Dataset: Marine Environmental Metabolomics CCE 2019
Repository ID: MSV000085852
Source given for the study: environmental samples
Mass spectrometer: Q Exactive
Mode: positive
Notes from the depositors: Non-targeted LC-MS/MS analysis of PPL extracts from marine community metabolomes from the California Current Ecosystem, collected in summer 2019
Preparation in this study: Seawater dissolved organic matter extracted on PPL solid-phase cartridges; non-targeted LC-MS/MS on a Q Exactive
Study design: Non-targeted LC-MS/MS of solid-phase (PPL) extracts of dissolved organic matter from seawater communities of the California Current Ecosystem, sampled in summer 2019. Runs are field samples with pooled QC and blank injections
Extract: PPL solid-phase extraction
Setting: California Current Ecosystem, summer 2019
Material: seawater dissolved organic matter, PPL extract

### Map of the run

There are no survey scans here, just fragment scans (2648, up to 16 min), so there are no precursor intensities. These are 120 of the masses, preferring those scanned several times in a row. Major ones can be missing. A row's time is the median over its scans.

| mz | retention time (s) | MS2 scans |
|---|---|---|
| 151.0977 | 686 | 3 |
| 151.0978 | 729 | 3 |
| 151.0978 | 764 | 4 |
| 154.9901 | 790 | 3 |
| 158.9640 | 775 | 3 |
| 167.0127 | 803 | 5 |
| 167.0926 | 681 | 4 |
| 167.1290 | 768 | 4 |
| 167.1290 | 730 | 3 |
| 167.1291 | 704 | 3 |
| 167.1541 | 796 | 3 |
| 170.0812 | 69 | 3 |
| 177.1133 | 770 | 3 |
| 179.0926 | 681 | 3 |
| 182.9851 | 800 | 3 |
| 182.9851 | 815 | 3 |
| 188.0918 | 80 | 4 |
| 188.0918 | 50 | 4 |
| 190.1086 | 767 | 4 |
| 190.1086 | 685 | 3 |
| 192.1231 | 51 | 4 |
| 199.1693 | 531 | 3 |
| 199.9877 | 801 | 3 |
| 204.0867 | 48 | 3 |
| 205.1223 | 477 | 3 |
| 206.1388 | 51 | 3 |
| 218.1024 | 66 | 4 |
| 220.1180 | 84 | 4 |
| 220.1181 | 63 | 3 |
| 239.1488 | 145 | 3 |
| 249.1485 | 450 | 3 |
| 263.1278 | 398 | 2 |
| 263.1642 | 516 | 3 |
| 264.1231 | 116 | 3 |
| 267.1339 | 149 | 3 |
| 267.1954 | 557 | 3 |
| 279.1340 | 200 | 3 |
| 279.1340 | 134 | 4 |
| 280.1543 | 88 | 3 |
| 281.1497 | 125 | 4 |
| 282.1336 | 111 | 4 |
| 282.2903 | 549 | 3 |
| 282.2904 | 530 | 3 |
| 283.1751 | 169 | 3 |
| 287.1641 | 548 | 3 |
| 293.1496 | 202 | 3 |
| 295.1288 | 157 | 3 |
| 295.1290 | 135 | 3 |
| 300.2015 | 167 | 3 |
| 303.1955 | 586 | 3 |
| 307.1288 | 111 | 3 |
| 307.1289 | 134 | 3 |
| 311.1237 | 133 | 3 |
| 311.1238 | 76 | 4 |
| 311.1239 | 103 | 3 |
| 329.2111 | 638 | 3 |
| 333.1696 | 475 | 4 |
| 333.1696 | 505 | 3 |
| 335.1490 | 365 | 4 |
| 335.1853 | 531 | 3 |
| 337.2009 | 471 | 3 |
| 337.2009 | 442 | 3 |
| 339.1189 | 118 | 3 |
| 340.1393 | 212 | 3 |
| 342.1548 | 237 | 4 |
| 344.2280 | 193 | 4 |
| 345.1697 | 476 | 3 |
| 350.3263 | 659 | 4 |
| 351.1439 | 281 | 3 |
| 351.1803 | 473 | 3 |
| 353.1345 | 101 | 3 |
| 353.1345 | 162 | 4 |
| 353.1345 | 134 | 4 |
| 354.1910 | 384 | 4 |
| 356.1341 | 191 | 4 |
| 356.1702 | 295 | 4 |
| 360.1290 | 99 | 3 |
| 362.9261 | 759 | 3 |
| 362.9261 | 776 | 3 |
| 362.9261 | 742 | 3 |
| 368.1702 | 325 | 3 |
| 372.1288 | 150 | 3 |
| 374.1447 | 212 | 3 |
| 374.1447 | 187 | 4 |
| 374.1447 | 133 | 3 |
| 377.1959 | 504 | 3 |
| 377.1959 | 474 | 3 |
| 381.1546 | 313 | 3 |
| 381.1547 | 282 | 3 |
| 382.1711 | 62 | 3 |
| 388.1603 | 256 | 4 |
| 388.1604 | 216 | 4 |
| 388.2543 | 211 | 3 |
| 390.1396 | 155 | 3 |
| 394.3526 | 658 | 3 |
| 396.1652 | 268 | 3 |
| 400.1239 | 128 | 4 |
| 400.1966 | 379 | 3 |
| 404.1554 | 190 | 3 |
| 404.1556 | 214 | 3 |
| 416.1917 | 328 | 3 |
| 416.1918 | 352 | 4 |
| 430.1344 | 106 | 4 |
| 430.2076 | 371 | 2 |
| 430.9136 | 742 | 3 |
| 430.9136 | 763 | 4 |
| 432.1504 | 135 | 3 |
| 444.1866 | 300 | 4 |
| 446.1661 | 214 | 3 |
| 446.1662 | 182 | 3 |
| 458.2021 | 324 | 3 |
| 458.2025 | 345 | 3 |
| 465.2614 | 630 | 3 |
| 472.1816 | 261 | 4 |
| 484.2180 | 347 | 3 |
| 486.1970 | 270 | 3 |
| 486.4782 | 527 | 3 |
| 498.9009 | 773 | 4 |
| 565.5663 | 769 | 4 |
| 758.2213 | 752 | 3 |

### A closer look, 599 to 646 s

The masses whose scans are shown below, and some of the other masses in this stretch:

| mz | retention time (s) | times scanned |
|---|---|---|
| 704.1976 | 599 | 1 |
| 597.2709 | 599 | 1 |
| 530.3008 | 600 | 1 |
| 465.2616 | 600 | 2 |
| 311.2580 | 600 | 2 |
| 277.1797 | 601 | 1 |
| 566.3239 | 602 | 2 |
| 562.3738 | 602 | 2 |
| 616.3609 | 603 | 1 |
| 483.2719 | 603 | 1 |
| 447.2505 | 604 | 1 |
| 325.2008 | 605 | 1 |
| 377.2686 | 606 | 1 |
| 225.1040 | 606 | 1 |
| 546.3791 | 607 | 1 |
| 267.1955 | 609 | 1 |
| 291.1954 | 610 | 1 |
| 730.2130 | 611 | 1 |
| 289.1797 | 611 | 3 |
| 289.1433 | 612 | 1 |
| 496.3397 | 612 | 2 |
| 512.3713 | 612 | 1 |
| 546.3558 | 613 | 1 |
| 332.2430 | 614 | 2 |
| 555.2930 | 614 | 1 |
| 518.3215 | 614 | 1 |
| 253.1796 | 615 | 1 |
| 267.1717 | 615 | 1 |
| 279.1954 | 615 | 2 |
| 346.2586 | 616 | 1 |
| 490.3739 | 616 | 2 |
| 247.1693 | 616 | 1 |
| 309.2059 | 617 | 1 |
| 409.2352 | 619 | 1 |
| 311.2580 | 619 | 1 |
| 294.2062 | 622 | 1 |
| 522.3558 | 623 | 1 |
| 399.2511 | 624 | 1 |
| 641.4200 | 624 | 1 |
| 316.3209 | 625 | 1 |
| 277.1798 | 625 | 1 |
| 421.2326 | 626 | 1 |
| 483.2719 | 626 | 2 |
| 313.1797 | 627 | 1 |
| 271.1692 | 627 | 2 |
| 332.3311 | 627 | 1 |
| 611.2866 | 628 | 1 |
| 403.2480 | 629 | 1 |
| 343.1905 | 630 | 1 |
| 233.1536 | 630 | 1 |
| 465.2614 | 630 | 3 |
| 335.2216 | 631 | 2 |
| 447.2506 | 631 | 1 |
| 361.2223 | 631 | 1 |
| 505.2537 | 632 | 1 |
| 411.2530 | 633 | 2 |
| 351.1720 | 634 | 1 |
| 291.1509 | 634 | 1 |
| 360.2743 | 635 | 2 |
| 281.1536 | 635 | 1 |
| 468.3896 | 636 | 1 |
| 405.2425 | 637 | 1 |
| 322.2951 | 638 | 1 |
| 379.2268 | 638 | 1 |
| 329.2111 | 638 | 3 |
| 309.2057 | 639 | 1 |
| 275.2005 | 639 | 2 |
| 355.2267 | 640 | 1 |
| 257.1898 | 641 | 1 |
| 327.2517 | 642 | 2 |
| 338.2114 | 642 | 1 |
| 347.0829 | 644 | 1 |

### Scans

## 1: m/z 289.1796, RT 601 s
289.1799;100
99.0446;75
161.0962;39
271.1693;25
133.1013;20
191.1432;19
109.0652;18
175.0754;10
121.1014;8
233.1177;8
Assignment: Ion formula C18H25O3+; adduct and structure open. (p = 1.00).
Assigned peaks:
- m/z 99.0446 C5H7O2+
- m/z 109.0652 C7H9O+
- m/z 161.0962 C11H13O+
- m/z 175.0754 C11H11O2+
- m/z 191.1432 C13H19O+ loss of C5H6O2
- m/z 233.1177 C14H17O3+ loss of C4H8
- m/z 271.1693 C18H23O2+ loss of H2O
- m/z 289.1799 precursor

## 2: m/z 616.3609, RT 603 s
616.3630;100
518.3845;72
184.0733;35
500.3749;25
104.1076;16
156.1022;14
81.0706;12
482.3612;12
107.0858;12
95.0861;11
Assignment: Precursor loses H3PO4 to 518.3845. By mass alone: 156.1022 C8H14NO2+, 107.0858 C8H11+, 104.1076 C5H14NO+, 95.0861 C7H11+, 81.0706 C6H9+.

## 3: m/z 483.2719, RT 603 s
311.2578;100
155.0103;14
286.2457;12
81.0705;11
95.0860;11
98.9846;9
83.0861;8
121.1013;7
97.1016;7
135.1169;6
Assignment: Ion formula C22H44O9P+; adduct and structure open.

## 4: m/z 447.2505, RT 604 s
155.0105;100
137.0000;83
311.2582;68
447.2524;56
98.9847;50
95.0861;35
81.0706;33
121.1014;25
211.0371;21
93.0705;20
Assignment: Tentative composition C22H40O7P+. (p = 0.78).
Assigned peaks:
- m/z 81.0706 C6H9+
- m/z 93.0705 C7H9+
- m/z 95.0861 C7H11+
- m/z 98.9847 H4O4P+
- m/z 137.0000 C3H6O4P+
- m/z 155.0105 C3H8O5P+
- m/z 211.0371 C6H12O6P+
- m/z 311.2582 C19H35O3+
- m/z 447.2524 precursor

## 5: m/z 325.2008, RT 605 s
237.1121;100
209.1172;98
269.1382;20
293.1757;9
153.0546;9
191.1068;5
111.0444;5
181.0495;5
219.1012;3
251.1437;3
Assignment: Likely formula C18H28O5 ([M+H]+, ion C18H29O5+). (p = 0.84).
Assigned peaks:
- m/z 111.0444 C6H7O2+
- m/z 153.0546 C8H9O3+
- m/z 181.0495 C9H9O4+
- m/z 191.1068 C12H15O2+
- m/z 209.1172 C12H17O3+
- m/z 237.1121 C13H17O4+ loss of C5H12O
- m/z 293.1757 C17H25O4+ loss of CH4O

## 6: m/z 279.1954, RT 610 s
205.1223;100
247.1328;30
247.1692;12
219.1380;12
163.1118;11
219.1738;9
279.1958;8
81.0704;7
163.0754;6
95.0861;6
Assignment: Ion formula C17H27O3+; adduct and structure open. (p = 1.00).
Assigned peaks:
- m/z 81.0704 C6H9+
- m/z 95.0861 C7H11+
- m/z 163.0754 C10H11O2+
- m/z 163.1118 C11H15O+
- m/z 205.1223 C13H17O2+ loss of C4H10O
- m/z 219.1380 C14H19O2+ loss of C3H8O
- m/z 279.1958 precursor

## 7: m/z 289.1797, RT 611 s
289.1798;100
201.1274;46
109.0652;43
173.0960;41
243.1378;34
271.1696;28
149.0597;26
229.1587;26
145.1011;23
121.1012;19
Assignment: Ion formula C18H25O3+; adduct and structure open. (p = 0.99).
Assigned peaks:
- m/z 109.0652 C7H9O+
- m/z 149.0597 C9H9O2+
- m/z 173.0960 C12H13O+
- m/z 201.1274 C14H17O+ loss of C4H8O2
- m/z 229.1587 C16H21O+ loss of C2H4O2
- m/z 271.1696 C18H23O2+ loss of H2O
- m/z 289.1798 precursor

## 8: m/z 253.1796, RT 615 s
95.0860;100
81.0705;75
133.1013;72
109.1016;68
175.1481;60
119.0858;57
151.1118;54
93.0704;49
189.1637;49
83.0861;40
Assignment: Ion formula C15H25O3+; adduct and structure open. (p = 1.00).
Assigned peaks:
- m/z 81.0705 C6H9+
- m/z 83.0861 C6H11+
- m/z 93.0704 C7H9+
- m/z 95.0860 C7H11+
- m/z 109.1016 C8H13+
- m/z 119.0858 C9H11+
- m/z 151.1118 C10H15O+
- m/z 175.1481 C13H19+ loss of C2H6O3
- m/z 189.1637 C14H21+ loss of CH2O2 + H2O

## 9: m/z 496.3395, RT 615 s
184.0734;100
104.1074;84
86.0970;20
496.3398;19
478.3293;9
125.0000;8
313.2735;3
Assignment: lysophosphatidylcholine; LPC 16:0; C24H50NO7P; [M+H]+. Branching and the place of the chain on the backbone are not determined.
Assigned peaks:
- m/z 86.0970 C5H12N+
- m/z 104.1074 C5H14NO+
- m/z 125.0000 C2H6O4P+
- m/z 184.0734 C5H15NO4P+
- m/z 478.3293 C24H49NO6P+ loss of H2O
- m/z 496.3398 precursor

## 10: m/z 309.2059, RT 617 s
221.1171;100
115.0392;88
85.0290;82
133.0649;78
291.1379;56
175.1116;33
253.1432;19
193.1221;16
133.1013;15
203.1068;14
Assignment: Ion formula C18H29O4+; adduct and structure open. (p = 1.00).
Assigned peaks:
- m/z 85.0290 C4H5O2+
- m/z 115.0392 C5H7O3+
- m/z 133.0649 C9H9O+
- m/z 175.1116 C12H15O+
- m/z 193.1221 C12H17O2+
- m/z 221.1171 C13H17O3+ loss of C5H12O

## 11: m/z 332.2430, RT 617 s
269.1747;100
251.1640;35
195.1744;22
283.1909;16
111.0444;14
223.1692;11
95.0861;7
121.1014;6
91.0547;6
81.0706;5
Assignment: Likely formula C17H30O5 ([M+NH4]+, ion C17H34NO5+). (p = 0.98).
Assigned peaks:
- m/z 81.0706 C6H9+
- m/z 91.0547 C7H7+
- m/z 95.0861 C7H11+
- m/z 111.0444 C6H7O2+
- m/z 195.1744 C13H23O+
- m/z 223.1692 C14H23O2+
- m/z 269.1747 C15H25O4+
- m/z 283.1909 C16H27O4+

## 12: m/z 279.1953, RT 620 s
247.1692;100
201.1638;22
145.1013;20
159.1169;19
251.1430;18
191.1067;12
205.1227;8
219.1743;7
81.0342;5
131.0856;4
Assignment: Ion formula C17H27O3+; adduct and structure open. (p = 1.00).
Assigned peaks:
- m/z 81.0342 C5H5O+
- m/z 131.0856 C10H11+
- m/z 159.1169 C12H15+
- m/z 191.1067 C12H15O2+ loss of C5H12O
- m/z 201.1638 C15H21+ loss of C2H6O3
- m/z 205.1227 C13H17O2+ loss of C4H10O
- m/z 219.1743 C15H23O+ loss of C2H4O2
- m/z 247.1692 C16H23O2+ loss of CH4O

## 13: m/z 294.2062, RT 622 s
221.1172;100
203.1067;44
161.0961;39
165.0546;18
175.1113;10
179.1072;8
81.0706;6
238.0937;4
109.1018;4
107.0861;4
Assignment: Ion formula C17H28NO3+; adduct and structure open. (p = 1.00).
Assigned peaks:
- m/z 81.0706 C6H9+
- m/z 161.0961 C11H13O+
- m/z 165.0546 C9H9O3+
- m/z 179.1072 C11H15O2+
- m/z 221.1172 C13H17O3+ loss of C4H11N

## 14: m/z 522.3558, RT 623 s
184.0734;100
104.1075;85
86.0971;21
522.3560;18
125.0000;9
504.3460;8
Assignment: [M+H]+ of LPC 18:1, C26H52NO7P (rule-based lipid annotation). Double-bond position and branching are not determined.
Assigned peaks:
- m/z 86.0971 C5H12N+
- m/z 104.1075 C5H14NO+
- m/z 125.0000 C2H6O4P+
- m/z 184.0734 C5H15NO4P+
- m/z 504.3460 C26H51NO6P+ loss of H2O
- m/z 522.3560 precursor

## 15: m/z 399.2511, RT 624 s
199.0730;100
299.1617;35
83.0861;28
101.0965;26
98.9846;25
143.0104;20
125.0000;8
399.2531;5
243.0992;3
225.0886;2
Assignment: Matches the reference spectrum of Tri(butoxyethyl)phosphate. Formula C18H39O7P, ion [M+H]+, structure CCCCOCCOP(=O)(OCCOCCCC)OCCOCCCC.
Assigned peaks:
- m/z 83.0861 C6H11+
- m/z 98.9846 H4O4P+
- m/z 101.0965 C6H13O+
- m/z 125.0000 C2H6O4P+
- m/z 143.0104 C2H8O5P+
- m/z 199.0730 C6H16O5P+
- m/z 225.0886 C8H18O5P+
- m/z 243.0992 C8H20O6P+
- m/z 399.2531 precursor

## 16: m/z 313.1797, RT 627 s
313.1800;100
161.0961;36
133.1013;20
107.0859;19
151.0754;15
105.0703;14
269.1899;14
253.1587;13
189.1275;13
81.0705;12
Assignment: Ion formula C20H25O3+; adduct and structure open. (p = 1.00).
Assigned peaks:
- m/z 81.0705 C6H9+
- m/z 105.0703 C8H9+
- m/z 107.0859 C8H11+
- m/z 151.0754 C9H11O2+
- m/z 161.0961 C11H13O+
- m/z 189.1275 C13H17O+
- m/z 253.1587 C18H21O+ loss of C2H4O2
- m/z 313.1800 precursor

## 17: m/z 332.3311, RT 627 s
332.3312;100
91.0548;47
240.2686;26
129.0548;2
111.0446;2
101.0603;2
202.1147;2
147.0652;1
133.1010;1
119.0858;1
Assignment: Benzyl-dimethyl-tetradecylammonium, CCCCCCCCCCCCCC[N+](C)(C)Cc1ccccc1 or a close isomer (C23H42N, [M]+). (p = 0.95).
Assigned peaks:
- m/z 91.0548 C7H7+
- m/z 240.2686 C16H34N+ loss of C7H8
- m/z 332.3312 precursor

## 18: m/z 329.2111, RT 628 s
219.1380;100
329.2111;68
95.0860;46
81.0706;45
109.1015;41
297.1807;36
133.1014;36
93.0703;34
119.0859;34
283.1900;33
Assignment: Ion formula C21H29O3+; adduct and structure open. (p = 1.00).
Assigned peaks:
- m/z 81.0706 C6H9+
- m/z 93.0703 C7H9+
- m/z 95.0860 C7H11+
- m/z 109.1015 C8H13+
- m/z 119.0859 C9H11+
- m/z 219.1380 C14H19O2+
- m/z 329.2111 precursor

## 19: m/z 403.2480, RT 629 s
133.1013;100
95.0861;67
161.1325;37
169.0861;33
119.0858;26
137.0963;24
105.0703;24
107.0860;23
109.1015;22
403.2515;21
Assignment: Ion formula C24H35O5+; adduct and structure open. (p = 1.00).
Assigned peaks:
- m/z 95.0861 C7H11+
- m/z 105.0703 C8H9+
- m/z 107.0860 C8H11+
- m/z 109.1015 C8H13+
- m/z 119.0858 C9H11+
- m/z 137.0963 C9H13O+
- m/z 161.1325 C12H17+
- m/z 169.0861 C9H13O3+
- m/z 403.2515 precursor

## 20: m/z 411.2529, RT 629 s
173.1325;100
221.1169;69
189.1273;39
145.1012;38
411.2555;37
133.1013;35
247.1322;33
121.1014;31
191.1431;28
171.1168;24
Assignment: Ion formula C26H35O4+; adduct and structure open. (p = 0.94).
Assigned peaks:
- m/z 171.1168 C13H15+
- m/z 173.1325 C13H17+
- m/z 189.1273 C13H17O+
- m/z 191.1431 C13H19O+
- m/z 411.2555 precursor

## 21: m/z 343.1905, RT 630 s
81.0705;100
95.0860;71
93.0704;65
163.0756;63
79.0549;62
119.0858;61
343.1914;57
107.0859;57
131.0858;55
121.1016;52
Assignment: Ion formula C21H27O4+; adduct and structure open. (p = 0.99).
Assigned peaks:
- m/z 79.0549 C6H7+
- m/z 81.0705 C6H9+
- m/z 93.0704 C7H9+
- m/z 95.0860 C7H11+
- m/z 107.0859 C8H11+
- m/z 119.0858 C9H11+
- m/z 131.0858 C10H11+
- m/z 163.0756 C10H11O2+
- m/z 343.1914 precursor
Chance of each structure:
- COC(=O)C(C)=CC=CC(C)=CC=CC=C(C)C=CC=C(C)C(=O)O as [M+H]+ (15%)
- 15-Methoxymkapwanin, COC1C=C(CCC2(C)C(C)CCC34COC(=O)C3=CCCC42)C(=O)O1 as [M+H-H2O]+ (3%)
- something else (82%)

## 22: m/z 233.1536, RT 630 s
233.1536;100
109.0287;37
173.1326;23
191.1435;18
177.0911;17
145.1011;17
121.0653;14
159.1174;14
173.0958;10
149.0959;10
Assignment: Ion formula C15H21O2+; adduct and structure open. (p = 1.00).
Assigned peaks:
- m/z 109.0287 C6H5O2+
- m/z 121.0653 C8H9O+
- m/z 149.0959 C10H13O+ loss of C5H8O
- m/z 159.1174 C12H15+ loss of C3H6O2
- m/z 173.0958 C12H13O+ loss of C3H8O
- m/z 173.1326 C13H17+ loss of C2H4O2
- m/z 177.0911 C11H13O2+ loss of C4H8
- m/z 191.1435 C13H19O+ loss of C2H2O
- m/z 233.1536 precursor

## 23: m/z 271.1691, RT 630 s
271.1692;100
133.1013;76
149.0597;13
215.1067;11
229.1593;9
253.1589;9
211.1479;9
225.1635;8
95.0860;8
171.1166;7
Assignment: Ion formula C18H23O2+; adduct and structure open. (p = 1.00).
Assigned peaks:
- m/z 95.0860 C7H11+
- m/z 149.0597 C9H9O2+
- m/z 171.1166 C13H15+
- m/z 215.1067 C14H15O2+ loss of C4H8
- m/z 229.1593 C16H21O+ loss of C2H2O
- m/z 253.1589 C18H21O+ loss of H2O
- m/z 271.1692 precursor

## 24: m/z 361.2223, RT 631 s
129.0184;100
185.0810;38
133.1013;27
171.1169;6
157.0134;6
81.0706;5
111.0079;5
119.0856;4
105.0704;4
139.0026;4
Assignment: Tributyl citrate, CCCCOC(=O)CC(O)(CC(=O)OCCCC)C(=O)OCCCC or a close isomer (C18H32O7, [M+H]+). (p = 0.95).
Assigned peaks:
- m/z 81.0706 C6H9+
- m/z 111.0079 C5H3O3+
- m/z 119.0856 C9H11+
- m/z 129.0184 C5H5O4+
- m/z 157.0134 C6H5O5+
- m/z 171.1169 C13H15+
- m/z 185.0810 C9H13O4+
Chance of each structure for C18H32O7 [M+H]+:
- Tributyl citrate, CCCCOC(=O)CC(O)(CC(=O)OCCCC)C(=O)OCCCC (28%)
- tris(2-methylpropyl) 2-hydroxypropane-1,2,3-tricarboxylate, CC(C)COC(=O)CC(O)(CC(=O)OCC(C)C)C(=O)OCC(C)C (4%)
- something else (68%)

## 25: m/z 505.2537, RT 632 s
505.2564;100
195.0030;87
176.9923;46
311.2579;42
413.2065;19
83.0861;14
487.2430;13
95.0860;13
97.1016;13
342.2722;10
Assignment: Lipid LPG 16:1 (C22H43O9P, [M+Na]+); chains and positions are not fixed. (p = 0.96).
Assigned peaks:
- m/z 83.0861 C6H11+
- m/z 95.0860 C7H11+
- m/z 97.1016 C7H13+
- m/z 176.9923 C3H7NaO5P+
- m/z 195.0030 C3H9NaO6P+
- m/z 311.2579 C17H36NaO3+
- m/z 413.2065 C19H35NaO6P+ loss of C3H8O3
- m/z 505.2564 precursor

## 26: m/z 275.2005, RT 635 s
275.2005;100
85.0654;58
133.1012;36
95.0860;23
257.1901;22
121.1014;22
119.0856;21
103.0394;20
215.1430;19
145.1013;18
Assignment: Ion formula C18H27O2+; adduct and structure open. (p = 1.00).
Assigned peaks:
- m/z 85.0654 C5H9O+
- m/z 95.0860 C7H11+
- m/z 119.0856 C9H11+
- m/z 215.1430 C15H19O+ loss of C3H8O
- m/z 257.1901 C18H25O+ loss of H2O
- m/z 275.2005 precursor

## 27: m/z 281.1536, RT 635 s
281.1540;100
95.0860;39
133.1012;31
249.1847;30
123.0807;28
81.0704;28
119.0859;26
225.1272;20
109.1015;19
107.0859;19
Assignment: Ion formula C19H21O2+; adduct and structure open. (p = 0.96).
Assigned peaks:
- m/z 81.0704 C6H9+
- m/z 95.0860 C7H11+
- m/z 107.0859 C8H11+
- m/z 109.1015 C8H13+
- m/z 119.0859 C9H11+
- m/z 123.0807 C8H11O+
- m/z 225.1272 C16H17O+ loss of C3H4O
- m/z 281.1540 precursor

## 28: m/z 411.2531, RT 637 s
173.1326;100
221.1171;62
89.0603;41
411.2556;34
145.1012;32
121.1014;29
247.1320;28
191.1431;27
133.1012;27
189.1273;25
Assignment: Ion formula C26H35O4+; adduct and structure open. (p = 0.94).
Assigned peaks:
- m/z 173.1326 C13H17+
- m/z 189.1273 C13H17O+
- m/z 191.1431 C13H19O+
- m/z 221.1171 C13H17O3+
- m/z 411.2556 precursor

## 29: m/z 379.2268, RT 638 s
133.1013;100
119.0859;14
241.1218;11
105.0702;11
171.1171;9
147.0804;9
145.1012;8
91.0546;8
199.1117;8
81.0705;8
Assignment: Ion formula C25H31O3+; adduct and structure open. (p = 0.99).
Assigned peaks:
- m/z 81.0705 C6H9+
- m/z 91.0546 C7H7+
- m/z 105.0702 C8H9+
- m/z 119.0859 C9H11+
- m/z 147.0804 C10H11O+
- m/z 171.1171 C13H15+
- m/z 199.1117 C14H15O+

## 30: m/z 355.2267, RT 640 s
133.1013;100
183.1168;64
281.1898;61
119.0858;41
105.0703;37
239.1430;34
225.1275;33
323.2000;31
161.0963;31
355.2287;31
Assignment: Ion formula C23H31O3+; adduct and structure open. (p = 1.00).
Assigned peaks:
- m/z 105.0703 C8H9+
- m/z 119.0858 C9H11+
- m/z 161.0963 C11H13O+
- m/z 183.1168 C14H15+
- m/z 225.1275 C16H17O+
- m/z 239.1430 C17H19O+
- m/z 355.2287 precursor

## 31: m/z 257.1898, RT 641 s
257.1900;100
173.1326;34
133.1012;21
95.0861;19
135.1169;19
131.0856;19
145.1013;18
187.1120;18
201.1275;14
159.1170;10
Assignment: Ion formula C18H25O+; adduct and structure open. (p = 1.00).
Assigned peaks:
- m/z 95.0861 C7H11+
- m/z 131.0856 C10H11+
- m/z 135.1169 C10H15+
- m/z 159.1170 C12H15+ loss of C6H10O
- m/z 173.1326 C13H17+ loss of C5H8O
- m/z 187.1120 C13H15O+ loss of C5H10
- m/z 201.1275 C14H17O+ loss of C4H8
- m/z 257.1900 precursor

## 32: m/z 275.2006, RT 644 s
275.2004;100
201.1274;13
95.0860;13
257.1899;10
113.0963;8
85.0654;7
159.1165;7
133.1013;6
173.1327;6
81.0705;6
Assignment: Ion formula C18H27O2+; adduct and structure open. (p = 1.00).
Assigned peaks:
- m/z 81.0705 C6H9+
- m/z 85.0654 C5H9O+
- m/z 95.0860 C7H11+
- m/z 113.0963 C7H13O+
- m/z 159.1165 C12H15+
- m/z 173.1327 C13H17+
- m/z 201.1274 C14H17O+ loss of C4H10O
- m/z 275.2004 precursor

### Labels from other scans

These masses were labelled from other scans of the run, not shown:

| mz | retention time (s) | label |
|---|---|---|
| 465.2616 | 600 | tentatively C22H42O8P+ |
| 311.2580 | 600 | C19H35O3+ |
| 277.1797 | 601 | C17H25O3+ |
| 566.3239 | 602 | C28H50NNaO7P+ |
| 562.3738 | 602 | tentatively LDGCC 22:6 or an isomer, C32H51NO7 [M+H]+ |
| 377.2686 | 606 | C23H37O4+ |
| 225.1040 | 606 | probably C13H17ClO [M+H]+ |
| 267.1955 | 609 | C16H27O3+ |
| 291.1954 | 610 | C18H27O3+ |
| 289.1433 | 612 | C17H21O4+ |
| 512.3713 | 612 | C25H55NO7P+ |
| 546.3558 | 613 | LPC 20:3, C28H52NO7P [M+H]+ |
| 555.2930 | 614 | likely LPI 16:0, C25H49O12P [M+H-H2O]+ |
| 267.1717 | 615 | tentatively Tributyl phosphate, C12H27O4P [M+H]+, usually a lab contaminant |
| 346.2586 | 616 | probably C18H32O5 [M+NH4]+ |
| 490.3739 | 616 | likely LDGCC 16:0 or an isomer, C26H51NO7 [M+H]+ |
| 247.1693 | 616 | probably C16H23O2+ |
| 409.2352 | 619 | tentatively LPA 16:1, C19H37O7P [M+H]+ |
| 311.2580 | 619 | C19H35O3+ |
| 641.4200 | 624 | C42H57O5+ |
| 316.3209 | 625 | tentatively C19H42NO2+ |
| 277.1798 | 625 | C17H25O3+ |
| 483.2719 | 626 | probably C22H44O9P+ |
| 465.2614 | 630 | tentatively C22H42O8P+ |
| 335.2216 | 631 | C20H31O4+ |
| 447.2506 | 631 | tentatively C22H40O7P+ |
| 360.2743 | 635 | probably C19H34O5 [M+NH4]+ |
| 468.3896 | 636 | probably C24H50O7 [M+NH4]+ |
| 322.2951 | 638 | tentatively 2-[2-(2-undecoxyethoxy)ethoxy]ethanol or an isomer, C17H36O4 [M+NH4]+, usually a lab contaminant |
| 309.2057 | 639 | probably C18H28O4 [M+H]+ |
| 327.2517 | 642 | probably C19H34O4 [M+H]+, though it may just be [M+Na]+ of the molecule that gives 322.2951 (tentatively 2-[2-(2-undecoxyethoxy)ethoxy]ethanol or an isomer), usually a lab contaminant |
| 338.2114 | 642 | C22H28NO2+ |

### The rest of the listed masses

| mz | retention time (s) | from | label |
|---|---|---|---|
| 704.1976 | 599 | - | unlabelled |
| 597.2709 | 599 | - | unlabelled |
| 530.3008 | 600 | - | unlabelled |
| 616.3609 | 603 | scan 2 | unlabelled |
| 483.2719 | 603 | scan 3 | probably C22H44O9P+ |
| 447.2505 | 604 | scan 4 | tentatively C22H40O7P+ |
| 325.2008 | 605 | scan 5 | probably C18H28O5 [M+H]+ |
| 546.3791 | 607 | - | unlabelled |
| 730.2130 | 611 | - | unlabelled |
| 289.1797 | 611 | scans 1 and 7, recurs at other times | C18H25O3+ (perhaps background, or a peak's tail) |
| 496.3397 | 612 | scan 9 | LPC 16:0, C24H50NO7P [M+H]+ |
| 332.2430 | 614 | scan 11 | probably C17H30O5 [M+NH4]+ |
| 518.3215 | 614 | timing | probably [M+Na]+ of the molecule that gives 496.3397 (LPC 16:0) |
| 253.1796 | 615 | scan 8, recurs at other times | C15H25O3+ (perhaps background, or a peak's tail) |
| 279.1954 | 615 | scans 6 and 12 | C17H27O3+ |
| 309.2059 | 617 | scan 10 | C18H29O4+ |
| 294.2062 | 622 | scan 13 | C17H28NO3+ |
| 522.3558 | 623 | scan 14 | LPC 18:1, C26H52NO7P [M+H]+ |
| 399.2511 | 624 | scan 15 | putatively Tri(butoxyethyl)phosphate, C18H39O7P [M+H]+, usually a lab contaminant |
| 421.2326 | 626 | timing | probably [M+Na]+ of the molecule that gives 399.2511 (putatively Tri(butoxyethyl)phosphate), usually a lab contaminant |
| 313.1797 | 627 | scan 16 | C20H25O3+ |
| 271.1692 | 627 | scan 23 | C18H23O2+ |
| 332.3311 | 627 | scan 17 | Benzyl-dimethyl-tetradecylammonium or an isomer, C23H42N [M]+, usually a lab contaminant |
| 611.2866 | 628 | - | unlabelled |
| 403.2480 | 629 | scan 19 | C24H35O5+ |
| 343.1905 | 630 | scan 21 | C21H27O4+ |
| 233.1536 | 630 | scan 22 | C15H21O2+ |
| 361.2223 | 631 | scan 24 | Tributyl citrate or an isomer, C18H32O7 [M+H]+, usually a lab contaminant |
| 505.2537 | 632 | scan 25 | LPG 16:1, C22H43O9P [M+Na]+ |
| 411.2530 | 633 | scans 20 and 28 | C26H35O4+ |
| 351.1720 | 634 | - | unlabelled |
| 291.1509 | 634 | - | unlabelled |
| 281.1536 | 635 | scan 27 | C19H21O2+ |
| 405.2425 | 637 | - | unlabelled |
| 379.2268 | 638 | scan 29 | C25H31O3+ |
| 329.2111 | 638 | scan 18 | C21H29O3+ |
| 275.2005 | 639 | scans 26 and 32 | C18H27O2+ |
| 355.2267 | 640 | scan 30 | C23H31O3+ |
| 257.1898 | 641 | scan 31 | C18H25O+ |
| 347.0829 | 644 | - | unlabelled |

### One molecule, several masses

- At 612 s, 2 masses probably come from one molecule, LPC 16:0 (C24H50NO7P): 496.3397 [M+H]+ and 518.3215 [M+Na]+.
- At 624 s, 2 masses probably come from one molecule, putatively Tri(butoxyethyl)phosphate (C18H39O7P), usually a lab contaminant: 399.2511 [M+H]+ and 421.2326 [M+Na]+.